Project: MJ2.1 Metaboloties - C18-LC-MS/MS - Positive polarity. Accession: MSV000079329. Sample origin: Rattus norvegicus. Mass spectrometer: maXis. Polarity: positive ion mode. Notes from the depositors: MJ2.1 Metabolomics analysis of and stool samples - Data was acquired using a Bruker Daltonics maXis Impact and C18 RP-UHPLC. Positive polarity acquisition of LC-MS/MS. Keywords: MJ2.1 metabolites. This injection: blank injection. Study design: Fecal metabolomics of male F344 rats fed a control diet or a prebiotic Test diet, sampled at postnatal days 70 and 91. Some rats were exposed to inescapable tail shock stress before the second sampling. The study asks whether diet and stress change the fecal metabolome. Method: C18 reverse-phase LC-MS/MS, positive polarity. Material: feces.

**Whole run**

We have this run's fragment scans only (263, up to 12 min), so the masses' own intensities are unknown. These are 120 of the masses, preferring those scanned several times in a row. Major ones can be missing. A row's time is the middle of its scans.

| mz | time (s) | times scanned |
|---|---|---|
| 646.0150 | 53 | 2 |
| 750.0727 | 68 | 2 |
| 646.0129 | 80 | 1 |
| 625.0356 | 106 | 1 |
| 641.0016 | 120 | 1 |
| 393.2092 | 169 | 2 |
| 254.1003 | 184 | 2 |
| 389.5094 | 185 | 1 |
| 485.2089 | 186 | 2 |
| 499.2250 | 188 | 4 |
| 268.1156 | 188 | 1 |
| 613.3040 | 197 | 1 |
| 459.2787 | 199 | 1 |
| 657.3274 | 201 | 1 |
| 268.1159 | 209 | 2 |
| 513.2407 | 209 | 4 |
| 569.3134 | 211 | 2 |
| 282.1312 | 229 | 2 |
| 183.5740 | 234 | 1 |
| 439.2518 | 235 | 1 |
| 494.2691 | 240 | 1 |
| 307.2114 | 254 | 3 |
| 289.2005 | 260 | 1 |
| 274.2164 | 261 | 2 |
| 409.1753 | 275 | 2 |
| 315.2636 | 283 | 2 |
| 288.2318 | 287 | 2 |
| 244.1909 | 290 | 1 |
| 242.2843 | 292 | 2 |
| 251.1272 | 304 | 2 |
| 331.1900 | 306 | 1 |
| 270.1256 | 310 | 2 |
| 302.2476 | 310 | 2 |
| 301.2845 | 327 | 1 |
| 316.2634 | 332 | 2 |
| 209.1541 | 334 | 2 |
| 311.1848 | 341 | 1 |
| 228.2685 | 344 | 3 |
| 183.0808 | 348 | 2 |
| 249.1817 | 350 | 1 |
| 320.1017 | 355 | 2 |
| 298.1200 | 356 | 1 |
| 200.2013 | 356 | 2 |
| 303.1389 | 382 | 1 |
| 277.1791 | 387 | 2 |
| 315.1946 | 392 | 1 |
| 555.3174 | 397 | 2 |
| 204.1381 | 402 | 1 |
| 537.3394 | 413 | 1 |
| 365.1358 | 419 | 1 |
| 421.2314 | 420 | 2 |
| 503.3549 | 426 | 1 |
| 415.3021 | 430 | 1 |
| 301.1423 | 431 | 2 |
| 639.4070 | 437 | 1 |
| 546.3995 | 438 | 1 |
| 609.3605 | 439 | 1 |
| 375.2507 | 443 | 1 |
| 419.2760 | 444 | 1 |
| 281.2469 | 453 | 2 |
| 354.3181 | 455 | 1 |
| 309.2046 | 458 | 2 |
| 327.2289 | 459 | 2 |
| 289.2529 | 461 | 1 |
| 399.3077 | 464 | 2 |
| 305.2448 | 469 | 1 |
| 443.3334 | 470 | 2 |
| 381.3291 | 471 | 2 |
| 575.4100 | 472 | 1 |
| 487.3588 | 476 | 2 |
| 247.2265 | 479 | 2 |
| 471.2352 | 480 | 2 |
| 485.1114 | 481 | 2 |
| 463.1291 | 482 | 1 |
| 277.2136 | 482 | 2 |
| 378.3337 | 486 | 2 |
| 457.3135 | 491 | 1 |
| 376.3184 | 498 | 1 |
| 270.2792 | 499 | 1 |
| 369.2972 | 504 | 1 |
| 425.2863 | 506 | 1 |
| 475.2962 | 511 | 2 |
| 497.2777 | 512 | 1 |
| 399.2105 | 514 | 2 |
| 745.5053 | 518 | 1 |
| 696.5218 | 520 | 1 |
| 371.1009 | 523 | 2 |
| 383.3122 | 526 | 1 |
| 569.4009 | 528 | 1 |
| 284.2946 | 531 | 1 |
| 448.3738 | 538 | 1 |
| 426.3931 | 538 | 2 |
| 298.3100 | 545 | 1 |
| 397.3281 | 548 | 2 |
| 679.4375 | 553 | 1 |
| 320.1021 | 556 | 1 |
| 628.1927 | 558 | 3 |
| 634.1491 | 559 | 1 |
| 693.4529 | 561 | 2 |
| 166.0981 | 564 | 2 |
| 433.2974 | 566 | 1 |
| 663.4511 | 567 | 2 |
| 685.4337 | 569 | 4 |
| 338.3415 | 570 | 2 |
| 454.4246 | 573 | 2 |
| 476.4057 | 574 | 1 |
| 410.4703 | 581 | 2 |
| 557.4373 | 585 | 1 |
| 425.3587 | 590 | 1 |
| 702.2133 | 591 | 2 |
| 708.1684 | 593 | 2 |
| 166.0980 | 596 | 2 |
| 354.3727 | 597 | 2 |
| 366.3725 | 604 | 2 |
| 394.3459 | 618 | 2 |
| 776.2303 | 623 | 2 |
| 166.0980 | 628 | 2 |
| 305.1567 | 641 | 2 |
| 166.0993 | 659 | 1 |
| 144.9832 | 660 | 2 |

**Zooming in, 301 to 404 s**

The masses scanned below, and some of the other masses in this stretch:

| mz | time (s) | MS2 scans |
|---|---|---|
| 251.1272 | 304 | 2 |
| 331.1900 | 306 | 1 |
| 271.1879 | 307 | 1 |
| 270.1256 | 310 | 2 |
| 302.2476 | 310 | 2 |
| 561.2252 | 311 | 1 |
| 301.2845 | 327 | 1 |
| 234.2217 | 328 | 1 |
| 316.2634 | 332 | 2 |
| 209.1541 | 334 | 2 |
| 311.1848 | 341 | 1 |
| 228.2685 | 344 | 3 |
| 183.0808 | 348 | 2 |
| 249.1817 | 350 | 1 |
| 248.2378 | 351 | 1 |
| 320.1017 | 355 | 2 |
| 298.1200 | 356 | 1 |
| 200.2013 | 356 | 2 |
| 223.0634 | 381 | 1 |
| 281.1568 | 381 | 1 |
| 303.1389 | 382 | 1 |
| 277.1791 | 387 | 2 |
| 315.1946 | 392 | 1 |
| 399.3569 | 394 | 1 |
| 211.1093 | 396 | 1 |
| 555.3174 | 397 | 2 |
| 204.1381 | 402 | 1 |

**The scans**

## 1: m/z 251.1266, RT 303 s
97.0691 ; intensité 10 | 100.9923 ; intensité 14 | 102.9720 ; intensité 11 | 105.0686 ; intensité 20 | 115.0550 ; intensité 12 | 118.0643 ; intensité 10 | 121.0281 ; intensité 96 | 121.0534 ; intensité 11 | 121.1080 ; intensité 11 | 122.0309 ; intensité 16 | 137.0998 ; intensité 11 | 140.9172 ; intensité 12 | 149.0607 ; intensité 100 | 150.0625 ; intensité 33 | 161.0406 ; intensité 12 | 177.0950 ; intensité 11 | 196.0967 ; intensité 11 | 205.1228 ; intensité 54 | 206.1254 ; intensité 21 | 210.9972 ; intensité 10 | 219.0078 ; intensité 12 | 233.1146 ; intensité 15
Mass differences fit C6H10O4 to 105.0686. Low-mass fragments fit 115.0550 C9H7+.

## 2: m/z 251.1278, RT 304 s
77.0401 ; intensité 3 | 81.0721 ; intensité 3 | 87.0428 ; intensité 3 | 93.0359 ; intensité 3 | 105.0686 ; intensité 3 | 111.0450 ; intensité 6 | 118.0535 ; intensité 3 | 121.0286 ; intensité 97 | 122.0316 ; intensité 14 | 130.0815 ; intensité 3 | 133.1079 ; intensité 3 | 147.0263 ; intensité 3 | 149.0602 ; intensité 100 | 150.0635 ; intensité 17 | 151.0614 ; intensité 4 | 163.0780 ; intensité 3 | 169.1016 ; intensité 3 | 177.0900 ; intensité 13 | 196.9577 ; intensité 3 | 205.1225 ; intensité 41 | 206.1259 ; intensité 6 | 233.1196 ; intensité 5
Candidate ion formulas, none certain: C14H19O4+ 0.94. The first would be C14H18O4 as [M+H]+. Assuming C14H19O4+: fragment formulas: 205.1225 C13H17O2+, 149.0602 C9H9O2+, 121.0286 C7H5O2+, 111.0450 C6H7O2+. Mass differences fit CH2O2 to 205.1225.

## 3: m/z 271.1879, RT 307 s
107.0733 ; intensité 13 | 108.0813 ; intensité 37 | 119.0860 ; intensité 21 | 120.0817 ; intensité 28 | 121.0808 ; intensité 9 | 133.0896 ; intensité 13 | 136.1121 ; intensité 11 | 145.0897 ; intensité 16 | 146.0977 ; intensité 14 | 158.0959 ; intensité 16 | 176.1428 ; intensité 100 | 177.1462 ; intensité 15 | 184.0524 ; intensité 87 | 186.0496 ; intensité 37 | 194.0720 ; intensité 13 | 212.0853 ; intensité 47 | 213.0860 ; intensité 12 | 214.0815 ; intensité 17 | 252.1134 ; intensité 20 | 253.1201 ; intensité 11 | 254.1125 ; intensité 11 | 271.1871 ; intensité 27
Low-mass fragments fit 136.1121 C9H14N+, 108.0813 C7H10N+.

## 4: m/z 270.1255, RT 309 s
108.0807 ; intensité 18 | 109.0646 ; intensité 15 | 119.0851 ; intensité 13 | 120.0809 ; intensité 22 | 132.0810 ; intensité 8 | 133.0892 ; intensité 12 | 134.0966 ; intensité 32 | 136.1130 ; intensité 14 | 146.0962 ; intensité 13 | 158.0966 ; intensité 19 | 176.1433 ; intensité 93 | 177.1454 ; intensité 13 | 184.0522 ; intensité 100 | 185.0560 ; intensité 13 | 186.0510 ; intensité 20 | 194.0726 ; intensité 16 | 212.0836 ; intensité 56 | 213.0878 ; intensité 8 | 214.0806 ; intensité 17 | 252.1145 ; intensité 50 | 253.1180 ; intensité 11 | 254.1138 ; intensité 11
[M+H]+ of C14H20ClNO2; best candidate, uncertain: CCc1cccc(C)c1N(C(=O)CCl)C(C)CO. Likely class: Benzene and substituted derivatives.
Fragment ions: 108.0807 C7H10N+; 109.0646 C7H9O+; 119.0851 C9H11+; 120.0809 C8H10N+; 132.0810 C9H10N+; 133.0892 C9H11N+•; 134.0966 C9H12N+; 136.1130 C9H14N+; 146.0962 C10H12N+; 158.0966 C11H12N+; 176.1433 C12H18N+ (loss of C2H3ClO2); 184.0522 C9H11ClNO+ (loss of C5H10O); 194.0726 C11H13ClN+ (loss of C3H8O2); 212.0836 C11H15ClNO+ (loss of C3H6O); 252.1145 C14H19ClNO+ (loss of H2O)
Possible structures for C14H20ClNO2 [M+H]+ (probability): 0.60 CCc1cccc(C)c1N(C(=O)CCl)C(C)CO; 0.40 other

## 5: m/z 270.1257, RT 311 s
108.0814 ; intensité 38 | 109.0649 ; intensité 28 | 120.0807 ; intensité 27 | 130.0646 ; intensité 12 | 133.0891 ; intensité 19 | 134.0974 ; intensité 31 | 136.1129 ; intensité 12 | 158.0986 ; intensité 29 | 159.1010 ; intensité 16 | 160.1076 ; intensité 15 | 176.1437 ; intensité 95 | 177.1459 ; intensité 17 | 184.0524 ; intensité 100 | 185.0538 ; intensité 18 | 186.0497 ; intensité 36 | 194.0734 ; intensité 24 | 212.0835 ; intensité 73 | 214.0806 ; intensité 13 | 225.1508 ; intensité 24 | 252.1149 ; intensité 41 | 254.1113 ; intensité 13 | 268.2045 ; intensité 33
[M+H]+ of C14H20ClNO2; best candidate, uncertain: CCc1cccc(C)c1N(C(=O)CCl)C(C)CO. Likely class: Benzene and substituted derivatives.
Fragment ions: 108.0814 C7H10N+; 109.0649 C7H9O+; 120.0807 C8H10N+; 130.0646 C9H8N+; 133.0891 C9H11N+•; 134.0974 C9H12N+; 136.1129 C9H14N+; 176.1437 C12H18N+ (loss of C2H3ClO2); 184.0524 C9H11ClNO+ (loss of C5H10O); 194.0734 C11H13ClN+ (loss of C3H8O2); 212.0835 C11H15ClNO+ (loss of C3H6O); 252.1149 C14H19ClNO+ (loss of H2O)
Possible structures for C14H20ClNO2 [M+H]+ (probability): 0.59 CCc1cccc(C)c1N(C(=O)CCl)C(C)CO; 0.41 other

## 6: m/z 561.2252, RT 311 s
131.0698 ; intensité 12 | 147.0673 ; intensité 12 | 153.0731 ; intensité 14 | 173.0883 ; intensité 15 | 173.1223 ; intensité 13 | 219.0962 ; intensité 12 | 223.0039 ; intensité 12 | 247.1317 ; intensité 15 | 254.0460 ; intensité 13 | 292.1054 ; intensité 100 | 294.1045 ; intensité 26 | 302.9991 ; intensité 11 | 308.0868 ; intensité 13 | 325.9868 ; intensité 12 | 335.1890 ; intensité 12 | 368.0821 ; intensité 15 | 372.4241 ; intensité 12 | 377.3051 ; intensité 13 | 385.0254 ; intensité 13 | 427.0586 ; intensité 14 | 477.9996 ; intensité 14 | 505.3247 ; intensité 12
Appears at about the same time as scan 4, and the two masses fit one molecule, C14H20ClNO2, as [M+H]+ there and [2M+Na]+ here. The ion is then C28H40Cl2N2NaO4+.

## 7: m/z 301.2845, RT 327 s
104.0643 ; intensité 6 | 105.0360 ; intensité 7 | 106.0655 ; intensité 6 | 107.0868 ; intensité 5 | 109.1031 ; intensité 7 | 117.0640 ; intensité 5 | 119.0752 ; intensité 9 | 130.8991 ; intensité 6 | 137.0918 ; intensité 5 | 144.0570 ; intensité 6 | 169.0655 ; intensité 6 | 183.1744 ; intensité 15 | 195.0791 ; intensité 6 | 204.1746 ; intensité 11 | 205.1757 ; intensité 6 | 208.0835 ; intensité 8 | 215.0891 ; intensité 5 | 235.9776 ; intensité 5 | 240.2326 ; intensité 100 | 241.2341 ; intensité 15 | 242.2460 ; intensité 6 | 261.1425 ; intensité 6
Ion formula C17H37N2O2+; adduct and structure open.
Fragment ions: 106.0655 C7H8N+; 183.1744 C12H23O+; 240.2326 C15H30NO+ (loss of C2H7NO)

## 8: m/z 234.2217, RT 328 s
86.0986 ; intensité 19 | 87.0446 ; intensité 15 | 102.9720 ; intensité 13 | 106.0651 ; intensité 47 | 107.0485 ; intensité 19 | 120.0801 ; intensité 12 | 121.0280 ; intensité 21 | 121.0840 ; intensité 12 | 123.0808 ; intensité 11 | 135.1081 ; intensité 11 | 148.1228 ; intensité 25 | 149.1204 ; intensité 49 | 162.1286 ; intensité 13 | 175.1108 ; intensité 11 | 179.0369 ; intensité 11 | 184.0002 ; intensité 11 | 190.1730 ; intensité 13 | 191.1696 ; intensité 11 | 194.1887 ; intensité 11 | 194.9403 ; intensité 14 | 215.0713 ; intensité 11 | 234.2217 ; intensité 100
Tentative composition C16H28N+.

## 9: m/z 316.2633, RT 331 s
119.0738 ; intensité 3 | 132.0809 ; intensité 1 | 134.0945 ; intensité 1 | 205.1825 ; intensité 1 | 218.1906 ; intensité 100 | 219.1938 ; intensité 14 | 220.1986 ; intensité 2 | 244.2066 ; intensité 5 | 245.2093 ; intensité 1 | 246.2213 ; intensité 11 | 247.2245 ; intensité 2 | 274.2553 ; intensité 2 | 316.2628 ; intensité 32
Ion formula C21H34NO+; adduct and structure open.
Fragment ions: 218.1906 C15H24N+ (loss of C6H10O); 244.2066 C17H26N+ (loss of C4H8O); 246.2213 C17H28N+ (loss of C4H6O); 316.2628 precursor

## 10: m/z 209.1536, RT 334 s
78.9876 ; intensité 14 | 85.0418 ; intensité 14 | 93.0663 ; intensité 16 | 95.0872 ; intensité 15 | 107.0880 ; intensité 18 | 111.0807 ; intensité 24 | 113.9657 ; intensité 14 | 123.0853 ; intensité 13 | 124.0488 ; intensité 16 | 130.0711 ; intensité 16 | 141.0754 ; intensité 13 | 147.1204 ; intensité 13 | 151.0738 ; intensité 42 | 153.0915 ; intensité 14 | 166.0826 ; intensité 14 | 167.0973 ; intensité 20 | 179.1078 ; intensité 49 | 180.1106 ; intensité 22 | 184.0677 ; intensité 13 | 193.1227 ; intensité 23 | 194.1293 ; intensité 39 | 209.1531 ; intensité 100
Tentative composition C13H21O2+. Some main peaks are unassigned, so the spectrum may be mixed.

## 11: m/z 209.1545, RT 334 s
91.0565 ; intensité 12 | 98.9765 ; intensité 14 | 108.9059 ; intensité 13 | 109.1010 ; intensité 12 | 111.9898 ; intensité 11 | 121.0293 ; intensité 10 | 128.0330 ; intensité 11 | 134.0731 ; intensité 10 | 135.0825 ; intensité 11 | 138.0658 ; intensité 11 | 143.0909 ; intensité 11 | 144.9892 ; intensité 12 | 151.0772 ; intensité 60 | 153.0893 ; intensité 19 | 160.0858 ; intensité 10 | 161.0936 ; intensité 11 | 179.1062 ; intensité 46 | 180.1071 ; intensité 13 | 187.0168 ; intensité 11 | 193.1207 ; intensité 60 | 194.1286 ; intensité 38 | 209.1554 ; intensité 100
Low-mass fragments fit 109.1010 C8H13+.

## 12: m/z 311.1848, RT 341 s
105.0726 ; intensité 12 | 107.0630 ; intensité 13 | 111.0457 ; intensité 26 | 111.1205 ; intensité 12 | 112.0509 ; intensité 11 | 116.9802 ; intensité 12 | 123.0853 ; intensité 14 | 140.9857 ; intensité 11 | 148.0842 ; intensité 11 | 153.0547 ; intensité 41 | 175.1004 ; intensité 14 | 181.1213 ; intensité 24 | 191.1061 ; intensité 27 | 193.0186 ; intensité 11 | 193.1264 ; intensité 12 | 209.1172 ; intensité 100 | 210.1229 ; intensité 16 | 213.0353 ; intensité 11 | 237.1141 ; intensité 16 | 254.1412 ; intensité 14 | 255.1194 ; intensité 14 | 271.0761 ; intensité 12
Tentative composition C17H27O5+. Some main peaks are unassigned, so the spectrum may be mixed.

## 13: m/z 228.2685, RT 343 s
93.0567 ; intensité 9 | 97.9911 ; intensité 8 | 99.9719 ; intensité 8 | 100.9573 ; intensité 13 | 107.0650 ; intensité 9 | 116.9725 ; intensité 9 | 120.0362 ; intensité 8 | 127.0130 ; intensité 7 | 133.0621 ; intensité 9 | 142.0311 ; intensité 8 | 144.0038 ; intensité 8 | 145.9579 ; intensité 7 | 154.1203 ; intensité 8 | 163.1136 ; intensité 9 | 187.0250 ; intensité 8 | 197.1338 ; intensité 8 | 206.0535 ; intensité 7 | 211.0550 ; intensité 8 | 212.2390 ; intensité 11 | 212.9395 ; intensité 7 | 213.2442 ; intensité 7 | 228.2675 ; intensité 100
Tentative composition C15H34N+.

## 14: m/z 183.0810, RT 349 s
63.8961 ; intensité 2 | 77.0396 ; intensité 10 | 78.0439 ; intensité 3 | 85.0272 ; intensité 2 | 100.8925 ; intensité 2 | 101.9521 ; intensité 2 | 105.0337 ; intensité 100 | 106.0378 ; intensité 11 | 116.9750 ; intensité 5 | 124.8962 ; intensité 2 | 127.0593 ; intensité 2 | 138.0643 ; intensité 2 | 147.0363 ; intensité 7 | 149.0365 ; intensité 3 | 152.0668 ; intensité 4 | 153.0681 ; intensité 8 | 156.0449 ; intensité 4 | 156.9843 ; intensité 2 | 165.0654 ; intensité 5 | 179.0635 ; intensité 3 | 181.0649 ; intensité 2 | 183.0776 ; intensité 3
[M+H]+ of C13H10O; best candidate, uncertain: Benzophenone, O=C(c1ccccc1)c1ccccc1. This scan alone may not settle the call.
Fragment ions: 77.0396 C6H5+; 105.0337 C7H5O+ (loss of C6H6)
Possible structures for C13H10O [M+H]+ (probability): 0.51 Benzophenone, O=C(c1ccccc1)c1ccccc1; 0.03 Carlina oxide, C(#Cc1ccco1)Cc1ccccc1; 0.46 other

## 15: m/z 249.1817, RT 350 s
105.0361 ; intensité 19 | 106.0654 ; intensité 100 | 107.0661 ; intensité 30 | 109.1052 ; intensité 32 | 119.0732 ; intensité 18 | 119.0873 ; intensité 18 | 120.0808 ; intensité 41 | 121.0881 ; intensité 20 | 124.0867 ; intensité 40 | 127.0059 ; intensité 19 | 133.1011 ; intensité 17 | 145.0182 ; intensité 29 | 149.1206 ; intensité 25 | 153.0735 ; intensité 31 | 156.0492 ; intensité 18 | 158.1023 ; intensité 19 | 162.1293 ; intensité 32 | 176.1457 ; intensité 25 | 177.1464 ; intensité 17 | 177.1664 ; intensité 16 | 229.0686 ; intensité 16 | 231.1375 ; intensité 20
Low-mass fragments fit 124.0867 C6H10N3+.

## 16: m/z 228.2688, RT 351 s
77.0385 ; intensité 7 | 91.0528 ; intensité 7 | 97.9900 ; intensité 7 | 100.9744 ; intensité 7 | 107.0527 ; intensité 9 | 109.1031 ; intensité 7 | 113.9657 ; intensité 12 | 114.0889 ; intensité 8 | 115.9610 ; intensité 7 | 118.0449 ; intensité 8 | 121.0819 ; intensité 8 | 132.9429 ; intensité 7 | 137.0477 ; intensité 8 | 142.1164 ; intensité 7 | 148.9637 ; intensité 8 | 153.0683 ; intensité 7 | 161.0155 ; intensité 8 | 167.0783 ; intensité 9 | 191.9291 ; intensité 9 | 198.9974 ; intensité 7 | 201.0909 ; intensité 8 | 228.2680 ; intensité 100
Tentative composition C15H34N+.

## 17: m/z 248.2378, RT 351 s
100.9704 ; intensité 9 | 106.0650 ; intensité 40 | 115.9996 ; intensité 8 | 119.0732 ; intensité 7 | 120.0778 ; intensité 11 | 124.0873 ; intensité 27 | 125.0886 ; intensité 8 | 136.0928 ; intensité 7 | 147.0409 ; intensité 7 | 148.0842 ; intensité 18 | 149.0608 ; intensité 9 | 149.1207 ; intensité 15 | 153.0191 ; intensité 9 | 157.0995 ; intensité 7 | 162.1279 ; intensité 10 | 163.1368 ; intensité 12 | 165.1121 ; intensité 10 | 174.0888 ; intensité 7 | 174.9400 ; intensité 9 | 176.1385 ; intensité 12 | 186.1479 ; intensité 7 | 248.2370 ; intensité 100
Tentative composition C17H30N+.

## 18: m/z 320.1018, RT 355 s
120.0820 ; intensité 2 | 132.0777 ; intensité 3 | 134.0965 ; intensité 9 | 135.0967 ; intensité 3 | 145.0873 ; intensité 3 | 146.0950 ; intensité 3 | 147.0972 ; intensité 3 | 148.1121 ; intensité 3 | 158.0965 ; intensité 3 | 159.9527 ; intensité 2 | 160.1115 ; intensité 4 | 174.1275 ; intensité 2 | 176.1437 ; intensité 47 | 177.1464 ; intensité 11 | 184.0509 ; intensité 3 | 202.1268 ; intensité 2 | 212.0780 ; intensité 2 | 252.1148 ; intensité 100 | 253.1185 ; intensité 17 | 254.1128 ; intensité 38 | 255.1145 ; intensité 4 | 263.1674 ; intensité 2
C15H20ClNNaO3+; most likely C15H20ClNO3 as [M+Na]+. No structure assigned.
Fragment ions: 134.0965 C9H12N+; 160.1115 C11H14N+; 176.1437 C12H18N+; 252.1148 C14H19ClNO+ (loss of CHNaO2)

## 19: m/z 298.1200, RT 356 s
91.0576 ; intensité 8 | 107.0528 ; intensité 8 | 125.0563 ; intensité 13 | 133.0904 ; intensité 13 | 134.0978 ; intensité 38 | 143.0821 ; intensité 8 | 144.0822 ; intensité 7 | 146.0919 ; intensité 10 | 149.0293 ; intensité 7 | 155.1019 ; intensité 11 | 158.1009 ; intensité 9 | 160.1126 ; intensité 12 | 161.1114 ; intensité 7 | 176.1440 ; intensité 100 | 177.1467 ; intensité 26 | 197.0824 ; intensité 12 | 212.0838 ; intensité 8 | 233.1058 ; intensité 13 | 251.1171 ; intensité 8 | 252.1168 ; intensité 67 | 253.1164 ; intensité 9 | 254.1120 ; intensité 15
Comes out with scan 18, and the two masses fit one molecule, C15H20ClNO3, as [M+Na]+ there and [M+H]+ here. So this ion is probably C15H21ClNO3+.

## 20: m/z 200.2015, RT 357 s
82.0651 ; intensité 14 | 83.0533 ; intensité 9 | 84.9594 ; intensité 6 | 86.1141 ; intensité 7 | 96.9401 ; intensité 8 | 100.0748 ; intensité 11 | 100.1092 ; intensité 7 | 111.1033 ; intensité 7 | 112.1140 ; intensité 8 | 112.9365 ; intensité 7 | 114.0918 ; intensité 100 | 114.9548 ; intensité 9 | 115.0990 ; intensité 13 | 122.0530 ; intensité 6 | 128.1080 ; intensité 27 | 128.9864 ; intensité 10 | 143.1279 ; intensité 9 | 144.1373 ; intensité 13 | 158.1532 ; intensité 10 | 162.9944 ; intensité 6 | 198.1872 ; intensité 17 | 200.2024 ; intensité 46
Tentative composition C12H26NO+. This scan alone may not settle the call.
Fragment ions: 82.0651 C5H8N+; 100.0748 C5H10NO+; 114.0918 C6H12NO+ (loss of C6H14); 128.1080 C7H14NO+ (loss of C5H12); 144.1373 C8H18NO+ (loss of C4H8); 158.1532 C9H20NO+ (loss of C3H6); 200.2024 precursor
Possible structures for C12H26NO [M]+ (probability): 0.10 1-(1-ethoxyethyl)-1-propylpiperidin-1-ium, CCC[N+]1(C(C)OCC)CCCCC1; 0.90 other

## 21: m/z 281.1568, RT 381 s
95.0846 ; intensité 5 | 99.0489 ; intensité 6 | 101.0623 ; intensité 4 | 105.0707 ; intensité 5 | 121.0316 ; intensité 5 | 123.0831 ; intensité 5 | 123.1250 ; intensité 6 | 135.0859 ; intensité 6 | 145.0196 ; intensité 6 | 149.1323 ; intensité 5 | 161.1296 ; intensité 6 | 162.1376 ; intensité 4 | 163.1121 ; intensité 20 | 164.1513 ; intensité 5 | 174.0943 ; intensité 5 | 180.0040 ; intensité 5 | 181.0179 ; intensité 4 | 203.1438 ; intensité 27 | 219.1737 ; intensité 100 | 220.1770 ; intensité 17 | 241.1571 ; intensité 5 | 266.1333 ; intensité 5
C16H25O2S+; most likely C16H24O2S as [M+H]+. No structure assigned.
Fragment ions: 95.0846 C7H11+; 105.0707 C8H9+; 121.0316 C4H9O2S+; 149.1323 C11H17+; 163.1121 C11H15O+; 203.1438 C14H19O+ (loss of C2H6OS); 219.1737 C15H23O+ (loss of CH2OS)
Possible structures for C16H24O2S [M+H]+ (probability): 0.22 S-[(3,5-ditert-butyl-4-hydroxyphenyl)methyl] methanethioate, CC(C)(C)c1cc(CSC=O)cc(C(C)(C)C)c1O; 0.78 other

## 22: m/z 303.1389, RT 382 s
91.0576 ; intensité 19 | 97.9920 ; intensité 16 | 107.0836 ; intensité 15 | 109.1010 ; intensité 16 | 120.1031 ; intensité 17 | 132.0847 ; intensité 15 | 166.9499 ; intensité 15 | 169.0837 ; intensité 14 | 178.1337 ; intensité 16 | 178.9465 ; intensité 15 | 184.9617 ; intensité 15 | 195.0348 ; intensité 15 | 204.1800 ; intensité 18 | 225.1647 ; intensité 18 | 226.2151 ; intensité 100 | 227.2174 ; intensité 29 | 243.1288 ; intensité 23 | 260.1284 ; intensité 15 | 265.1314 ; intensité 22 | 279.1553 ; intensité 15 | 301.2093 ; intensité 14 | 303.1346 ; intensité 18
Comes out with scan 21, and together they fit one molecule, C16H24O2S, as [M+H]+ there and [M+Na]+ here. That would make the ion C16H24NaO2S+.

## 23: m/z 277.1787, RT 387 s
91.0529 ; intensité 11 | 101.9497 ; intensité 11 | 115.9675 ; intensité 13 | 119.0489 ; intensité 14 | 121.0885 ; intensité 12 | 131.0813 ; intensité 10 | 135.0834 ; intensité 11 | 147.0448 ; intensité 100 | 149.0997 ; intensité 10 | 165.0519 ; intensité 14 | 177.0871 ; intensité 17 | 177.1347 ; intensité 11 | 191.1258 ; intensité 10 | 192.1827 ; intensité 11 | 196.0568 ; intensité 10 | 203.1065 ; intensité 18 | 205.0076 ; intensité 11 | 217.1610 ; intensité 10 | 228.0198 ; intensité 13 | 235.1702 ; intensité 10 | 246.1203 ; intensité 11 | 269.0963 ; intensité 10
Tentative composition C17H25O3+.

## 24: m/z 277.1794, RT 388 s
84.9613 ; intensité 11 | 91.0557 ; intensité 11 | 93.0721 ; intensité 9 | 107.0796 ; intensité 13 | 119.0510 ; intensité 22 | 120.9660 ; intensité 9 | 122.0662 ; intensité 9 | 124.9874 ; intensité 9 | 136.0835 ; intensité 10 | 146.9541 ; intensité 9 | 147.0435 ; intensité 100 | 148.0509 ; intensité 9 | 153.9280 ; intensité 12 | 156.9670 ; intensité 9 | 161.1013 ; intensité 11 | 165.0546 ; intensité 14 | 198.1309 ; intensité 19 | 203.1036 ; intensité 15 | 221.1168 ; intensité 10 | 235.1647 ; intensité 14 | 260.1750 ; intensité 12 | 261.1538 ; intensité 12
Ion formula C17H25O3+; adduct and structure open.

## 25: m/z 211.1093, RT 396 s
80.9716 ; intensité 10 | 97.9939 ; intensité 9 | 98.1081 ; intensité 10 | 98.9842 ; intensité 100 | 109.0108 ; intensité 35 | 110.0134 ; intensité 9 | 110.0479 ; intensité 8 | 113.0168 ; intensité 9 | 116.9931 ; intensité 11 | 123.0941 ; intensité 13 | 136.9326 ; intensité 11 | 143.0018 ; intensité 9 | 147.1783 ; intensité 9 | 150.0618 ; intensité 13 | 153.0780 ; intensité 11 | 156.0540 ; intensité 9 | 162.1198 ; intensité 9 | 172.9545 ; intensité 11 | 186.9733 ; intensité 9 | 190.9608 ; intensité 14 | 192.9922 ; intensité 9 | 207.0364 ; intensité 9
Ion formula C8H20O4P+; adduct and structure open. Likely class: Organic phosphoric acids and derivatives.
Fragment ions: 98.9842 H4O4P+
Possible structures for C8H19O4P [M+H]+ (probability): 0.19 Di-n-butyl phosphate, CCCCOP(=O)(O)OCCCC; 0.06 Octyl dihydrogen phosphate, CCCCCCCCOP(=O)(O)O; 0.06 2-Ethylhexyl dihydrogen phosphate, CCCCC(CC)COP(=O)(O)O; 0.69 other

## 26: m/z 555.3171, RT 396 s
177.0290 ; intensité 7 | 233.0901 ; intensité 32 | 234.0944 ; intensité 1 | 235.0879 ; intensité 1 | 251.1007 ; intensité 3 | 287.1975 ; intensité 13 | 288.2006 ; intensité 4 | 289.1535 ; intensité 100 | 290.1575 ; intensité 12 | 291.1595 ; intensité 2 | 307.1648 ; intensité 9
Ion formula C24H54NaO8P2+; adduct and structure open. Likely class: Organic phosphoric acids and derivatives.
Fragment ions: 177.0290 C4H11NaO4P+; 289.1535 C12H27NaO4P+; 307.1648 C12H29NaO5P+

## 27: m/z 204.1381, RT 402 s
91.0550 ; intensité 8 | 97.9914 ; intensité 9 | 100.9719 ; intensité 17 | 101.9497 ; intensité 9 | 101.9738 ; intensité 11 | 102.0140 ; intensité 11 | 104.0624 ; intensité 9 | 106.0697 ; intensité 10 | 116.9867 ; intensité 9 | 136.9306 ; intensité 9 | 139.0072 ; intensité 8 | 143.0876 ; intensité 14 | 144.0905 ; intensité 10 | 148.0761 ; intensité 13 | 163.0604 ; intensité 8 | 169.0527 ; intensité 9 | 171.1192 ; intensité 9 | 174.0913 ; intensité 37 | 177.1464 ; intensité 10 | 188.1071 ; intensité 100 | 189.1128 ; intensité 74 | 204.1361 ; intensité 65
Mass differences fit C4H8 to 148.0761. Low-mass fragments fit 91.0550 C7H7+.

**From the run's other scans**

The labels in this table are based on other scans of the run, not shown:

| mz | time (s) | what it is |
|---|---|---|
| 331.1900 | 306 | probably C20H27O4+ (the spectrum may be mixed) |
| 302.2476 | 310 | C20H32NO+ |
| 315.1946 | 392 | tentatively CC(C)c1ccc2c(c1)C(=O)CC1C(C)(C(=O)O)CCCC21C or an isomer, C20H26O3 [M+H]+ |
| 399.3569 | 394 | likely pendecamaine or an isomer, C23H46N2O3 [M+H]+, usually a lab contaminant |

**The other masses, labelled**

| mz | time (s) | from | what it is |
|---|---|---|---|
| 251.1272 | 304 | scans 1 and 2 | unassigned |
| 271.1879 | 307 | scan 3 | unassigned |
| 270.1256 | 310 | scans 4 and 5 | tentatively CCc1cccc(C)c1N(C(=O)CCl)C(C)CO, C14H20ClNO2 [M+H]+ |
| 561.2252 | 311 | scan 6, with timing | probably [2M+Na]+ of the molecule that gives 270.1256 (tentatively CCc1cccc(C)c1N(C(=O)CCl)C(C)CO) |
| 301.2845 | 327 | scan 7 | C17H37N2O2+ |
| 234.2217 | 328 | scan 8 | tentatively C16H28N+ |
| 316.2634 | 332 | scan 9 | C21H34NO+ |
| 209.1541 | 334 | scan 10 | tentatively C13H21O2+ (the spectrum may be mixed) |
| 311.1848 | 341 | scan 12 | tentatively C17H27O5+ (the spectrum may be mixed) |
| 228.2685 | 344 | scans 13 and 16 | tentatively C15H34N+ |
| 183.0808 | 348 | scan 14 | tentatively Benzophenone, C13H10O [M+H]+, usually a lab contaminant |
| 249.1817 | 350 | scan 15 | unassigned |
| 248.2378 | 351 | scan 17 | tentatively C17H30N+ |
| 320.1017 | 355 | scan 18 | probably C15H20ClNO3 [M+Na]+ |
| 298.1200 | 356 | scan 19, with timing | probably [M+H]+ of the molecule that gives 320.1017 (C15H20ClNO3) |
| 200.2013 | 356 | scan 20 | tentatively C12H26NO+ |
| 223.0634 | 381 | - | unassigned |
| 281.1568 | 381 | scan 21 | probably C16H24O2S [M+H]+ |
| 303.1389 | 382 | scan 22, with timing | probably [M+Na]+ of the molecule that gives 281.1568 (C16H24O2S) |
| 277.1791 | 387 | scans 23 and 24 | tentatively C17H25O3+ |
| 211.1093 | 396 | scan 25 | C8H20O4P+ |
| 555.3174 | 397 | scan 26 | C24H54NaO8P2+ |
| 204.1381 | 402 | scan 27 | unassigned |

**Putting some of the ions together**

- At 310 s, 2 masses probably come from one molecule, tentatively CCc1cccc(C)c1N(C(=O)CCl)C(C)CO (C14H20ClNO2): 270.1256 [M+H]+ and 561.2252 [2M+Na]+.
- At 355 s, 2 masses probably come from one molecule, C15H20ClNO3: 320.1017 [M+Na]+ and 298.1200 [M+H]+.
- At 381 s, 2 masses probably come from one molecule, C16H24O2S: 281.1568 [M+H]+ and 303.1389 [M+Na]+.